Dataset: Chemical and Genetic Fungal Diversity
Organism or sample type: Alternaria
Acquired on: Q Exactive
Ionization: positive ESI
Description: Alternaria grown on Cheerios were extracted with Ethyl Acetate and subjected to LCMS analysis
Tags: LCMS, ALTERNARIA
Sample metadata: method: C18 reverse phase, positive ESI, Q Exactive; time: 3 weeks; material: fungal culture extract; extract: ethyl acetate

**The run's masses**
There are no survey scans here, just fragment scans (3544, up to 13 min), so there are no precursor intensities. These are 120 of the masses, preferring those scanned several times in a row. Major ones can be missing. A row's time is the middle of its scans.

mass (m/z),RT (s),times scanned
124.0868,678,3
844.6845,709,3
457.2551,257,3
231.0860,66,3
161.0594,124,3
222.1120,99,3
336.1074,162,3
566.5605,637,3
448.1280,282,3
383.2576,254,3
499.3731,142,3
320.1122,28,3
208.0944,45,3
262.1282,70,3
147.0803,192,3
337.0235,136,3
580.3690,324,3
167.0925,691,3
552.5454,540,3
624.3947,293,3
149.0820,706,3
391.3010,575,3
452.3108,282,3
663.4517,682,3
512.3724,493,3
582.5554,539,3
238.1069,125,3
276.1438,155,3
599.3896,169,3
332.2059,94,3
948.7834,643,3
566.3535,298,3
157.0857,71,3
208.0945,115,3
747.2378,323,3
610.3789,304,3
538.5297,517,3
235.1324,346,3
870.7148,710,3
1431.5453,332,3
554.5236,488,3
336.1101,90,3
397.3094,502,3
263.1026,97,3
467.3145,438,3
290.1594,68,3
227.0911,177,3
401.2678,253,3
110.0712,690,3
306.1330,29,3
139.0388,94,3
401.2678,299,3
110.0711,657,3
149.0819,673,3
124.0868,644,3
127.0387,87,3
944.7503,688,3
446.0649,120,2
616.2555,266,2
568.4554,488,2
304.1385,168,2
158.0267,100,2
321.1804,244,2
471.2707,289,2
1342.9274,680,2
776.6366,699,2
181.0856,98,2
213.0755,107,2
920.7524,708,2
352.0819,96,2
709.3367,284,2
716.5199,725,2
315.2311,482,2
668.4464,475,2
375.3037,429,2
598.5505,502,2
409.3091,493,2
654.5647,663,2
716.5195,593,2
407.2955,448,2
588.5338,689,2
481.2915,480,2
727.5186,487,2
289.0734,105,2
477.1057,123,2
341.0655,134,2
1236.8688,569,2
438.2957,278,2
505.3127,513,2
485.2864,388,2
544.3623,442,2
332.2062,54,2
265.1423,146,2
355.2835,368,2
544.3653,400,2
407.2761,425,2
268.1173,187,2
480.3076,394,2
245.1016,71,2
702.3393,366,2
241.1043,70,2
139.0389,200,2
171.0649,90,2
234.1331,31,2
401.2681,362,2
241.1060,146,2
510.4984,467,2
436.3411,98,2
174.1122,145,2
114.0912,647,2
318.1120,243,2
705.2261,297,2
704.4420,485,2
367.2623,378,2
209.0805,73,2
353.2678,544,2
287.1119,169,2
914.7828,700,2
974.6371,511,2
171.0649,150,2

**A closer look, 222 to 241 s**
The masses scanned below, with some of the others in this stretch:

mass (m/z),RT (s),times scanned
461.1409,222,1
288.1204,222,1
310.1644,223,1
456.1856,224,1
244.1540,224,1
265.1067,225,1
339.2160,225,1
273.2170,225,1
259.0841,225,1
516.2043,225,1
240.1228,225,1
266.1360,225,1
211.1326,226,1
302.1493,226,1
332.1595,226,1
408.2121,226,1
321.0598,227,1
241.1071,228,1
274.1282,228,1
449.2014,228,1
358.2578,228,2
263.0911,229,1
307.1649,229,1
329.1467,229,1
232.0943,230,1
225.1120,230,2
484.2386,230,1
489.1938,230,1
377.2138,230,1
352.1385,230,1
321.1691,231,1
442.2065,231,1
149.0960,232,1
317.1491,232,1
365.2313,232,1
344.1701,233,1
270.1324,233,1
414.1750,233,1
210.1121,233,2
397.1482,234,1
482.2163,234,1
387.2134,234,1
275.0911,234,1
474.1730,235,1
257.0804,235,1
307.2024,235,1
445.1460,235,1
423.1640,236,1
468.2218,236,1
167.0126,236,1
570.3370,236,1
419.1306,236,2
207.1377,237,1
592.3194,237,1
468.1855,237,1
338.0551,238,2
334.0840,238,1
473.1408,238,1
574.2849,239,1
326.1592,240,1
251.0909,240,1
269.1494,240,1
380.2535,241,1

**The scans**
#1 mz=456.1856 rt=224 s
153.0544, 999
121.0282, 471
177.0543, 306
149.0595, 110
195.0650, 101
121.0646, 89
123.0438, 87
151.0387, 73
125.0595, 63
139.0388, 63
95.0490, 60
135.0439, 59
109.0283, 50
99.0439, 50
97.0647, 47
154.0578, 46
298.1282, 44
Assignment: Ion C21H30NO10+, likely [M+NH4]+ of C21H26O10; structure open.
Annotated peaks:
95.0490 C6H7O+
97.0647 C6H9O+
99.0439 C5H7O2+
109.0283 C6H5O2+
121.0282 C7H5O2+
121.0646 C8H9O+
123.0438 C7H7O2+
125.0595 C7H9O2+
135.0439 C8H7O2+
139.0388 C7H7O3+
149.0595 C9H9O2+
151.0387 C8H7O3+
153.0544 C8H9O3+
177.0543 C10H9O3+
195.0650 C10H11O4+
298.1282 C14H20NO6+

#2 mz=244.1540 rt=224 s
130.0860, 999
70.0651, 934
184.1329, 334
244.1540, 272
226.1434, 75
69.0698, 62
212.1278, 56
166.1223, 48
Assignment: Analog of 3-hydroxypentanoyl proline (CCC(O)CC(=O)N1CCCC1C(=O)O); mass difference +28.0313, +C2H4. That gives C12H21NO4 ([M+H]+). The formula is firmer than the structure.
Annotated peaks:
70.0651 C4H8N+
130.0860 C6H12NO2+
166.1223 C10H16NO+ loss of C2H6O3
184.1329 C10H18NO2+ loss of C2H4O2
212.1278 C11H18NO3+ loss of CH4O
226.1434 C12H20NO3+ loss of H2O
244.1540 precursor

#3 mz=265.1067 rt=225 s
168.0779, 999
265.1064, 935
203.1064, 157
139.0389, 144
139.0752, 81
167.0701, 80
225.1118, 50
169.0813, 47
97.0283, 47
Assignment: Composition C14H17O5+; not identified further. Class: Pyrans.
Annotated peaks:
97.0283 C5H5O2+
139.0389 C7H7O3+
139.0752 C8H11O2+
167.0701 C9H11O3+ loss of C5H6O2
168.0779 C9H12O3+•
203.1064 C13H15O2+ loss of CH2O3
265.1064 precursor

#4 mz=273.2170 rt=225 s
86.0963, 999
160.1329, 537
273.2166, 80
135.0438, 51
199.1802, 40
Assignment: Ion C14H29N2O3+, likely [M+H]+ of C14H28N2O3; structure open. Class: Carboxylic acids and derivatives.
Annotated peaks:
86.0963 C5H12N+
135.0438 C8H7O2+
160.1329 C8H18NO2+
199.1802 C11H23N2O+ loss of C3H6O2
273.2166 precursor

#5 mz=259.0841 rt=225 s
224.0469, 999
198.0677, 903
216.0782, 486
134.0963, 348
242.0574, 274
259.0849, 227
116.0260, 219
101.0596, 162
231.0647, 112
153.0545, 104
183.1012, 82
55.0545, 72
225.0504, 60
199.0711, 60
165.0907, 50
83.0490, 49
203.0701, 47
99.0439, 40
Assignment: Best ion formula, uncertain: C11H16ClN2O3+.
Annotated peaks:
55.0545 C4H7+
83.0490 C5H7O+
99.0439 C5H7O2+
101.0596 C5H9O2+
116.0260 C5H7ClN+
134.0963 C9H12N+
153.0545 C8H9O3+
165.0907 C10H13O2+ loss of CH3ClN2O
183.1012 C10H15O3+ loss of CHClN2
198.0677 C10H13ClNO+ loss of CH3NO2
216.0782 C10H15ClNO2+ loss of HNCO
224.0469 C11H11ClNO2+ loss of H2O + NH3
231.0647 C10H14ClNO3+•
242.0574 C11H13ClNO3+ loss of NH3
259.0849 precursor

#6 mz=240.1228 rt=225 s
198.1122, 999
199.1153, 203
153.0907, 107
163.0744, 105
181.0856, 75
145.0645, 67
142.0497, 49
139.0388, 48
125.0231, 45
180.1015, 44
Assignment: Ion C12H18NO4+, likely [M+H]+ of C12H17NO4; structure open.
Annotated peaks:
125.0231 C6H5O3+
139.0388 C7H7O3+
142.0497 C6H8NO3+ loss of C6H10O
145.0645 C10H9O+
153.0907 C9H13O2+ loss of C3H5NO2
163.0744 C10H11O2+ loss of C2H7NO2
180.1015 C10H14NO2+ loss of C2H4O2
181.0856 C10H13O3+ loss of C2H5NO
198.1122 C10H16NO3+ loss of C2H2O

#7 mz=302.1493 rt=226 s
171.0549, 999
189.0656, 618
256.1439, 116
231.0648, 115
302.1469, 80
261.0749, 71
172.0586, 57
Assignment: Ion C16H20N3O3+, likely [M+H]+ of C16H19N3O3; structure open. Class: Carboxylic acids and derivatives.
Annotated peaks:
171.0549 C10H7N2O+
189.0656 C10H9N2O2+
256.1439 C15H18N3O+ loss of CH2O2
302.1469 precursor

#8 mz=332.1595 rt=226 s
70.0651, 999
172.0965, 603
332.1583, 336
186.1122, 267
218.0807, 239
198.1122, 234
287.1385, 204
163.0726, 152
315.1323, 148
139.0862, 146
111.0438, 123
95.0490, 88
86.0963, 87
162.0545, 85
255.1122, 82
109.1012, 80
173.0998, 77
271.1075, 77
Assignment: Ion C17H22N3O4+, likely [M+H]+ of C17H21N3O4; structure open.
Chance of each structure for C17H21N3O4 [M+H]+:
C=C(NC(=O)C1CCCN1)C(=O)NC(Cc1ccccc1)C(=O)O (in silico) 0.11
something else 0.89
Annotated peaks:
70.0651 C4H8N+
86.0963 C5H12N+
95.0490 C6H7O+
109.1012 C8H13+
111.0438 C6H7O2+
139.0862 C7H11N2O+
162.0545 C9H8NO2+
172.0965 C8H14NO3+
186.1122 C9H16NO3+
198.1122 C10H16NO3+
218.0807 C12H12NO3+
255.1122 C15H15N2O2+ loss of C2H7NO2
271.1075 C15H15N2O3+ loss of C2H7NO
287.1385 C16H19N2O3+ loss of CH3NO
315.1323 C17H19N2O4+ loss of NH3
332.1583 precursor

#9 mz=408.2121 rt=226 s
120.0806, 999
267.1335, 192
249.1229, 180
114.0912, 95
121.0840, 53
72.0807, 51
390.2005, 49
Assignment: Ion C20H30N3O6+, likely [M+H]+ of C20H29N3O6; structure open. Class: Polypeptides.
Chance of each structure for C20H29N3O6 [M+H]+:
CC(=O)NC(C(=O)NC(Cc1ccccc1)C(=O)NC(C(=O)O)C(C)O)C(C)C (in silico) 0.15
something else 0.85
Annotated peaks:
72.0807 C4H10N+
114.0912 C6H12NO+
120.0806 C8H10N+
249.1229 C13H17N2O3+
267.1335 C13H19N2O4+
390.2005 C20H28N3O5+ loss of H2O

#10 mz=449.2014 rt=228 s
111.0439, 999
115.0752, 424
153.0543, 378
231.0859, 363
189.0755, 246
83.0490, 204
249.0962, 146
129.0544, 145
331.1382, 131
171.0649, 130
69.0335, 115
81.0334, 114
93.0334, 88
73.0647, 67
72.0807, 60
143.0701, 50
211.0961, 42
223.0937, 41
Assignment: Ion C20H33O11+, likely [M+H]+ of C20H32O11; structure open.
Annotated peaks:
69.0335 C4H5O+
73.0647 C4H9O+
81.0334 C5H5O+
83.0490 C5H7O+
93.0334 C6H5O+
111.0439 C6H7O2+
115.0752 C6H11O2+
129.0544 C6H9O3+
143.0701 C7H11O3+
153.0543 C8H9O3+
171.0649 C8H11O4+
189.0755 C8H13O5+
211.0961 C11H15O4+
231.0859 C10H15O6+
249.0962 C10H17O7+
331.1382 C15H23O8+

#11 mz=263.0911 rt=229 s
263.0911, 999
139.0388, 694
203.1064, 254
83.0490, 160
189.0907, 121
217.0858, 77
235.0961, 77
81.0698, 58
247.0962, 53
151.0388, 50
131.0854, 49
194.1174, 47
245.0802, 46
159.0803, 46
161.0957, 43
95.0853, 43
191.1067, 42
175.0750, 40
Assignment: Composition C14H15O5+; not identified further.
Annotated peaks:
81.0698 C6H9+
83.0490 C5H7O+
95.0853 C7H11+
131.0854 C10H11+
139.0388 C7H7O3+
151.0388 C8H7O3+
159.0803 C11H11O+
161.0957 C11H13O+
175.0750 C11H11O2+ loss of C3H4O3
189.0907 C12H13O2+ loss of C2H2O3
191.1067 C12H15O2+ loss of C2O3
217.0858 C13H13O3+ loss of CH2O2
235.0961 C13H15O4+ loss of CO
245.0802 C14H13O4+ loss of H2O
263.0911 precursor

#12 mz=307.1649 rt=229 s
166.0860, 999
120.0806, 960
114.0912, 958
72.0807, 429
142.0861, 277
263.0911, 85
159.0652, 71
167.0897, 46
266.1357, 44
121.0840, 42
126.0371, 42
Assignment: Tentatively Acetyl-valyl-phenylalanine, CC(=O)NC(C(=O)NC(Cc1ccccc1)C(=O)O)C(C)C or a related isomer (C16H22N2O4, [M+H]+). Class: Carboxylic acids and derivatives.
Annotated peaks:
72.0807 C4H10N+
114.0912 C6H12NO+
120.0806 C8H10N+
142.0861 C7H12NO2+
159.0652 C7H11O4+
166.0860 C9H12NO2+

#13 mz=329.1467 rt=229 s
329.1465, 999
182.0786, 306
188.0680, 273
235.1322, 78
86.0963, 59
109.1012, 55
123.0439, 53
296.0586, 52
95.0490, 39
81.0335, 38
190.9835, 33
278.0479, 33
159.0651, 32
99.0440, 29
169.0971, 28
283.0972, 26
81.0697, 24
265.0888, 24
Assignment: Appears at about the same time as scan 12, and together they fit one molecule, C16H22N2O4, as [M+H]+ there and [M+Na]+ here. That would make the ion C16H22N2NaO4+.
Annotated peaks:
81.0335 C5H5O+
81.0697 C6H9+
86.0963 C5H12N+
95.0490 C6H7O+
99.0440 C5H7O2+
109.1012 C8H13+
123.0439 C7H7O2+
159.0651 C7H11O4+
169.0971 C8H13N2O2+
182.0786 C7H13NNaO3+
188.0680 C9H11NNaO2+
235.1322 C14H19O3+ loss of C2H3N2NaO
329.1465 precursor

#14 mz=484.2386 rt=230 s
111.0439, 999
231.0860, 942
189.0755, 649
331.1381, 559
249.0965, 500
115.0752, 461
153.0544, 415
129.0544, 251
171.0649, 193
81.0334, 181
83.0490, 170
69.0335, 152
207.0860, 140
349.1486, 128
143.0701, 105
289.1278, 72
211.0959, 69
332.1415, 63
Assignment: Ion C20H38NO12+, likely [M+NH4]+ of C20H34O12; structure open.
Annotated peaks:
69.0335 C4H5O+
81.0334 C5H5O+
83.0490 C5H7O+
111.0439 C6H7O2+
115.0752 C6H11O2+
129.0544 C6H9O3+
143.0701 C7H11O3+
153.0544 C8H9O3+
171.0649 C8H11O4+
189.0755 C8H13O5+
207.0860 C8H15O6+
211.0959 C11H15O4+
231.0860 C10H15O6+
249.0965 C10H17O7+
289.1278 C13H21O7+
349.1486 C15H25O9+

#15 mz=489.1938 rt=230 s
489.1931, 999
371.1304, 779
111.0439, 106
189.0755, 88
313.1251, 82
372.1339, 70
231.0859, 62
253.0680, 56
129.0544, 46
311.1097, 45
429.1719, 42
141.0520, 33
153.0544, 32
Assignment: Elutes with scan 14, and the two masses fit one molecule, C20H34O12, as [M+NH4]+ there and [M+Na]+ here. The ion is then C20H34NaO12+.
Annotated peaks:
111.0439 C6H7O2+
129.0544 C6H9O3+
141.0520 C5H10NaO3+
153.0544 C8H9O3+
189.0755 C8H13O5+
231.0859 C10H15O6+
253.0680 C10H14NaO6+
311.1097 C13H20NaO7+
313.1251 C13H22NaO7+
371.1304 C15H24NaO9+
429.1719 C18H30NaO10+ loss of C2H4O2
489.1931 precursor

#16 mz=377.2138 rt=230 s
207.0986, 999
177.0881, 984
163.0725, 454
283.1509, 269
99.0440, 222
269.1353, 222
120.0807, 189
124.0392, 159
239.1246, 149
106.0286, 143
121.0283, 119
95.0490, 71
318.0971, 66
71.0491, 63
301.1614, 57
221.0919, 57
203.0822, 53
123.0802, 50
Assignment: Level 3: C14H28N6O6 | [M+H]+ | COCN(CO)c1nc(N(COC)COC)nc(N(COC)COC)n1 or isomer.
Annotated peaks:
95.0490 C6H7O+
99.0440 C5H7O2+
123.0802 C8H11O+
163.0725 C6H7N6+
177.0881 C7H9N6+
207.0986 C8H11N6O+
283.1509 C11H19N6O3+
301.1614 C11H21N6O4+ loss of C3H8O2

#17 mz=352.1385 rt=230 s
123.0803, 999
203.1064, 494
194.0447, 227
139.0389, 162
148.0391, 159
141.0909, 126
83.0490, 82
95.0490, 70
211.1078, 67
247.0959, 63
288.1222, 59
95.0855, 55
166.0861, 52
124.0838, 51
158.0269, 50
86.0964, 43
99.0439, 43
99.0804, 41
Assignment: Composition C17H22NO7+; not identified further. This ion alone may not settle the call.
Annotated peaks:
83.0490 C5H7O+
86.0964 C5H12N+
95.0490 C6H7O+
95.0855 C7H11+
99.0439 C5H7O2+
99.0804 C6H11O+
123.0803 C8H11O+
139.0389 C7H7O3+
141.0909 C8H13O2+
148.0391 C8H6NO2+
166.0861 C9H12NO2+
194.0447 C9H8NO4+
203.1064 C13H15O2+
247.0959 C14H15O4+
288.1222 C16H18NO4+ loss of CH2O2 + H2O

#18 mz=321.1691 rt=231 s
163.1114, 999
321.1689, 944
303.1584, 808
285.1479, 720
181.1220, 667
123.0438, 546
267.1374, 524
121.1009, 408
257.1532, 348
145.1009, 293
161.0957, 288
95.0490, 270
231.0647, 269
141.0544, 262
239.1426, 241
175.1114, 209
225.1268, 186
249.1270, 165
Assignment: Ion C18H25O5+, likely [M+H]+ of C18H24O5; structure open.
Chance of each structure for C18H24O5 [M+H]+:
CC12CCC3C(CCC4(O)C(O)C(=O)C=CC34O)C1CCC2=O 0.04
Tricycloalternarene L, CC(CCC(=O)O)C1=CCC2(C)OC3=C(CC12)C(=O)CCC3O 0.03
Tricycloalternarene a, CC(CCC(=O)O)C1=CCC2(C)OC3=C(CC12)C(=O)C(O)CC3 0.03
something else 0.90
Annotated peaks:
95.0490 C6H7O+
123.0438 C7H7O2+
141.0544 C7H9O3+
145.1009 C11H13+
161.0957 C11H13O+
163.1114 C11H15O+
175.1114 C12H15O+
181.1220 C11H17O2+
225.1268 C16H17O+
239.1426 C17H19O+
249.1270 C18H17O+
257.1532 C17H21O2+ loss of CH2O2 + H2O
267.1374 C18H19O2+ loss of 3 H2O
285.1479 C18H21O3+ loss of 2 H2O
303.1584 C18H23O4+ loss of H2O
321.1689 precursor

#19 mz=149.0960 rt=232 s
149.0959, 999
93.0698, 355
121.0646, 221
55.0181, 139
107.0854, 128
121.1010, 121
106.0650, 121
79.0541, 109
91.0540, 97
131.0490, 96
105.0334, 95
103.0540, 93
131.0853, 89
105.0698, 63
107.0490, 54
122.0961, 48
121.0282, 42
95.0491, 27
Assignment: Composition C10H13O+; not identified further.
Annotated peaks:
55.0181 C3H3O+ loss of C7H10
79.0541 C6H7+ loss of C4H6O
91.0540 C7H7+ loss of C3H6O
93.0698 C7H9+ loss of C3H4O
95.0491 C6H7O+ loss of C4H6
103.0540 C8H7+ loss of C2H6O
105.0334 C7H5O+ loss of C3H8
105.0698 C8H9+ loss of C2H4O
107.0490 C7H7O+ loss of C3H6
107.0854 C8H11+ loss of C2H2O
121.0646 C8H9O+ loss of C2H4
131.0853 C10H11+ loss of H2O
149.0959 precursor

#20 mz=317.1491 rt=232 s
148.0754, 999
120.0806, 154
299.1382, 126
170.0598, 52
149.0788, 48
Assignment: Best ion formula, uncertain: C17H21N2O4+.
Annotated peaks:
120.0806 C8H10N+
148.0754 C9H10NO+
170.0598 C11H8NO+
299.1382 C17H19N2O3+ loss of H2O

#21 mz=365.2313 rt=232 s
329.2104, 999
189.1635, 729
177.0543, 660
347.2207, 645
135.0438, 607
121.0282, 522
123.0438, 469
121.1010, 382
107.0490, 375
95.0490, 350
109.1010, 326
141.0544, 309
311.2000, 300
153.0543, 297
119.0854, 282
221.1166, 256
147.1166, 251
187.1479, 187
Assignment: Composition C21H33O5+; not identified further.
Annotated peaks:
95.0490 C6H7O+
107.0490 C7H7O+
109.1010 C8H13+
119.0854 C9H11+
121.0282 C7H5O2+
123.0438 C7H7O2+
135.0438 C8H7O2+
141.0544 C7H9O3+
147.1166 C11H15+
153.0543 C8H9O3+
177.0543 C10H9O3+
187.1479 C14H19+
189.1635 C14H21+
221.1166 C13H17O3+
311.2000 C21H27O2+ loss of 3 H2O
329.2104 C21H29O3+ loss of 2 H2O
347.2207 C21H31O4+ loss of H2O

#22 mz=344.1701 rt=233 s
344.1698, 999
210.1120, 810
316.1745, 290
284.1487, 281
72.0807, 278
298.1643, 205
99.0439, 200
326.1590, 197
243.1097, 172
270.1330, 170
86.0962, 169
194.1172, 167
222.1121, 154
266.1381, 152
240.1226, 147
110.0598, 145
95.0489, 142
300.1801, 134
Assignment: Composition C16H26NO7+; not identified further.
Annotated peaks:
72.0807 C4H10N+
86.0962 C5H12N+
95.0489 C6H7O+
99.0439 C5H7O2+
110.0598 C6H8NO+
194.1172 C11H16NO2+
210.1120 C11H16NO3+
222.1121 C12H16NO3+
240.1226 C12H18NO4+
243.1097 C11H17NO5+•
266.1381 C14H20NO4+ loss of C2H6O3
270.1330 C13H20NO5+ loss of C3H6O2
284.1487 C14H22NO5+ loss of C2H4O2
298.1643 C15H24NO5+ loss of CH2O2
300.1801 C15H26NO5+ loss of CO2
316.1745 C15H26NO6+ loss of CO
326.1590 C16H24NO6+ loss of H2O
344.1698 precursor

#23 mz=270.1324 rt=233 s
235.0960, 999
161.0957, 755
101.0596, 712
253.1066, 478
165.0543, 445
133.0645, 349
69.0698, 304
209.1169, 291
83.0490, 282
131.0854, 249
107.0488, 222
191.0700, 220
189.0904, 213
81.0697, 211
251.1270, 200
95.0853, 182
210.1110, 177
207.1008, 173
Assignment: Ion C13H20NO5+, likely [M+NH4]+ of C13H16O5; structure open.
Annotated peaks:
69.0698 C5H9+
81.0697 C6H9+
83.0490 C5H7O+
95.0853 C7H11+
101.0596 C5H9O2+
107.0488 C7H7O+
131.0854 C10H11+
133.0645 C9H9O+
161.0957 C11H13O+
165.0543 C9H9O3+
189.0904 C12H13O2+
191.0700 C11H11O3+
207.1008 C12H15O3+ loss of CH5NO2
209.1169 C12H17O3+ loss of CH3NO2
235.0960 C13H15O4+ loss of H2O + NH3
253.1066 C13H17O5+ loss of NH3

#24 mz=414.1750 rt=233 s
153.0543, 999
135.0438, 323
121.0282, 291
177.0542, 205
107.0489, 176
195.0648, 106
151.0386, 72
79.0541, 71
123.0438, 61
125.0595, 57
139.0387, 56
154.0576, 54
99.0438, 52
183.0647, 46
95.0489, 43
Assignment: Ion C19H28NO9+, likely [M+NH4]+ of C19H24O9; structure open.
Annotated peaks:
79.0541 C6H7+
95.0489 C6H7O+
99.0438 C5H7O2+
107.0489 C7H7O+
121.0282 C7H5O2+
123.0438 C7H7O2+
125.0595 C7H9O2+
135.0438 C8H7O2+
139.0387 C7H7O3+
151.0386 C8H7O3+
153.0543 C8H9O3+
177.0542 C10H9O3+
183.0647 C9H11O4+
195.0648 C10H11O4+

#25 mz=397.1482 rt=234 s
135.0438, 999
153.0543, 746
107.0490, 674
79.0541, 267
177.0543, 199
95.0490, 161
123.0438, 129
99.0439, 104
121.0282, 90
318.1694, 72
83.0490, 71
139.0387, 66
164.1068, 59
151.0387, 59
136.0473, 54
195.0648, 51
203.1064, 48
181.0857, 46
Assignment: Appears at about the same time as scan 24, and the two masses fit one molecule, C19H24O9, as [M+NH4]+ there and [M+H]+ here. That would make the ion C19H25O9+.
Annotated peaks:
79.0541 C6H7+
83.0490 C5H7O+
95.0490 C6H7O+
99.0439 C5H7O2+
107.0490 C7H7O+
121.0282 C7H5O2+
123.0438 C7H7O2+
135.0438 C8H7O2+
139.0387 C7H7O3+
151.0387 C8H7O3+
153.0543 C8H9O3+
177.0543 C10H9O3+
181.0857 C10H13O3+
195.0648 C10H11O4+
203.1064 C13H15O2+

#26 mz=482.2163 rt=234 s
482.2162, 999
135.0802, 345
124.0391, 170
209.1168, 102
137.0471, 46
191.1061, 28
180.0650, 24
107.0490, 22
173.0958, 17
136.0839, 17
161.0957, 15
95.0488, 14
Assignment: Level 4: C27H32NO7+.
Annotated peaks:
95.0488 C6H7O+
107.0490 C7H7O+
124.0391 C6H6NO2+
135.0802 C9H11O+
137.0471 C7H7NO2+•
161.0957 C11H13O+
173.0958 C12H13O+
180.0650 C9H10NO3+
191.1061 C12H15O2+
209.1168 C12H17O3+
482.2162 precursor

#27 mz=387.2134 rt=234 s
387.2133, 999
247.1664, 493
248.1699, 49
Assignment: Ion C21H32NaO5+, likely [M+Na]+ of C21H32O5; structure open.
Chance of each structure for C21H32O5 [M+Na]+:
Talarolutin B, CC1CC(=O)C2=C(O1)OC1(C)CCC3C(C)(C)C(O)CC(O)C3(C)C1C2 0.21
Tricycloalternarene 6a, CC(CCC(O)C(C)(C)O)C1=CCC2(C)OC3=C(CC12)C(=O)CCC3O 0.11
Tricycloalternarene E, CC(CO)CCCC(C)C1=CCC2(C)OC3=C(CC12O)C(=O)C(O)CC3 0.11
Tricycloalternarene 6b, CC(CCC(O)C(C)(C)O)C1=CCC2(C)OC3=C(CC12)C(=O)C(O)CC3 0.08
something else 0.49
Annotated peaks:
247.1664 C14H24NaO2+
387.2133 precursor

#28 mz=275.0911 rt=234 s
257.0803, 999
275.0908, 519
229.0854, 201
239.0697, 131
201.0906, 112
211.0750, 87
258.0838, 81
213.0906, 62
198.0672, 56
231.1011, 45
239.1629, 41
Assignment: Composition C15H15O5+; not identified further. Class: Benzopyrans.
Annotated peaks:
201.0906 C13H13O2+ loss of C2H2O3
211.0750 C14H11O2+ loss of CH2O2 + H2O
213.0906 C14H13O2+ loss of CH2O3
229.0854 C14H13O3+ loss of CH2O2
231.1011 C14H15O3+ loss of CO2
239.0697 C15H11O3+ loss of 2 H2O
257.0803 C15H13O4+ loss of H2O
275.0908 precursor

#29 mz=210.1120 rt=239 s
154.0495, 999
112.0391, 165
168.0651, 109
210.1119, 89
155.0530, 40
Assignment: Ion C11H16NO3+, likely [M+H]+ of C11H15NO3; structure open.
Annotated peaks:
112.0391 C5H6NO2+ loss of C6H10O
154.0495 C7H8NO3+ loss of C4H8
168.0651 C8H10NO3+ loss of C3H6
210.1119 precursor

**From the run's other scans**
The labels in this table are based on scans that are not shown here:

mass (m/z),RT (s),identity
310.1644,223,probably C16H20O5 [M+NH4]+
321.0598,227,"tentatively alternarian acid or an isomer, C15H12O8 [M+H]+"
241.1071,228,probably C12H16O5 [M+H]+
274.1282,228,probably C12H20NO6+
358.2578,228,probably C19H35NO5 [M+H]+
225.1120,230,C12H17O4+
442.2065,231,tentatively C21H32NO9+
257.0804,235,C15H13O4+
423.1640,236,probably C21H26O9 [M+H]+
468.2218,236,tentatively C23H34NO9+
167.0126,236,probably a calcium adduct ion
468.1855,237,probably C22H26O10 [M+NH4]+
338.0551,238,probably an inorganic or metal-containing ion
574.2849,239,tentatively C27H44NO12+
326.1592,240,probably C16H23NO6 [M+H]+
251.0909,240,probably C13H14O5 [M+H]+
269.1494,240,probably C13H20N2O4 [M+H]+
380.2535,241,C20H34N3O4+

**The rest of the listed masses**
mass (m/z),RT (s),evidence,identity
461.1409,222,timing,probably [M+Na]+ of the molecule that gives 456.1856 (C21H26O10)
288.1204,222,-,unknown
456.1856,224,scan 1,probably C21H26O10 [M+NH4]+
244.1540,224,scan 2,probably C12H21NO4 [M+H]+
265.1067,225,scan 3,C14H17O5+
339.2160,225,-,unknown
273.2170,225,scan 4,probably C14H28N2O3 [M+H]+
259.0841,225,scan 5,tentatively C11H16ClN2O3+
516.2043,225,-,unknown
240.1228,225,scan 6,probably C12H17NO4 [M+H]+
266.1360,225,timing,probably [M+Na]+ of the molecule that gives 244.1540 (C12H21NO4)
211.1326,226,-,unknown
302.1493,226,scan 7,probably C16H19N3O3 [M+H]+
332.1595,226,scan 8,probably C17H21N3O4 [M+H]+
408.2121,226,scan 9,probably C20H29N3O6 [M+H]+
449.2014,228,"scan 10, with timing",probably [M+H-H2O]+ of the molecule that gives 484.2386 (C20H34O12)
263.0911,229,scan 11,C14H15O5+
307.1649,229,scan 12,"tentatively Acetyl-valyl-phenylalanine or an isomer, C16H22N2O4 [M+H]+"
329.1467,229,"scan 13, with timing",probably [M+Na]+ of the molecule that gives 307.1649 (tentatively Acetyl-valyl-phenylalanine or an isomer)
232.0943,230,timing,probably [M+Na]+ of the molecule that gives 210.1121 (C11H15NO3)
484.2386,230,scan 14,probably C20H34O12 [M+NH4]+
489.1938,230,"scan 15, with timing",probably [M+Na]+ of the molecule that gives 484.2386 (C20H34O12)
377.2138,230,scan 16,"tentatively COCN(CO)c1nc(N(COC)COC)nc(N(COC)COC)n1 or an isomer, C14H28N6O6 [M+H]+, usually a lab contaminant"
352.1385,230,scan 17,probably C17H22NO7+
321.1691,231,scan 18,probably C18H24O5 [M+H]+
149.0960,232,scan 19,C10H13O+
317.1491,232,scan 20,tentatively C17H21N2O4+
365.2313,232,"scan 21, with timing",probably [M+H]+ of the molecule that gives 387.2134 (C21H32O5)
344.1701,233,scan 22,C16H26NO7+
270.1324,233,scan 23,probably C13H16O5 [M+NH4]+
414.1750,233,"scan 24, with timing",probably [M+NH4]+ of the molecule that gives 397.1482 (C19H24O9)
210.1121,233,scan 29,probably C11H15NO3 [M+H]+
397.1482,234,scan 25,probably C19H24O9 [M+H]+
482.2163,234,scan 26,C27H32NO7+
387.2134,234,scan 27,probably C21H32O5 [M+Na]+
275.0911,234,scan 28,C15H15O5+
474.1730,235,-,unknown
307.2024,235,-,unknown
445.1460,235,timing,probably [M+Na]+ of the molecule that gives 423.1640 (C21H26O9)
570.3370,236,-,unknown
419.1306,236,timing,probably [M+Na]+ of the molecule that gives 397.1482 (C19H24O9)
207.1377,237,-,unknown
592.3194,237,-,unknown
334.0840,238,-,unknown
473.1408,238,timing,probably [M+Na]+ of the molecule that gives 468.1855 (C22H26O10)

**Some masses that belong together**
- At 224 s, 2 masses probably come from one molecule, C21H26O10: 456.1856 [M+NH4]+ and 461.1409 [M+Na]+.
- At 224 s, 2 masses probably come from one molecule, C12H21NO4: 244.1540 [M+H]+ and 266.1360 [M+Na]+.
- At 229 s, 2 masses probably come from one molecule, tentatively Acetyl-valyl-phenylalanine or an isomer (C16H22N2O4): 307.1649 [M+H]+ and 329.1467 [M+Na]+.
- At 230 s, 3 masses probably come from one molecule, C20H34O12: 484.2386 [M+NH4]+, 489.1938 [M+Na]+ and 449.2014 [M+H-H2O]+.
- At 233 s, 2 masses probably come from one molecule, C11H15NO3: 210.1121 [M+H]+ and 232.0943 [M+Na]+.
- At 234 s, 3 masses probably come from one molecule, C19H24O9: 397.1482 [M+H]+, 419.1306 [M+Na]+ and 414.1750 [M+NH4]+.
- At 234 s, 2 masses probably come from one molecule, C21H32O5: 387.2134 [M+Na]+ and 365.2313 [M+H]+.
- At 236 s, 2 masses probably come from one molecule, C21H26O9: 423.1640 [M+H]+ and 445.1460 [M+Na]+.
- At 237 s, 2 masses probably come from one molecule, C22H26O10: 468.1855 [M+NH4]+ and 473.1408 [M+Na]+.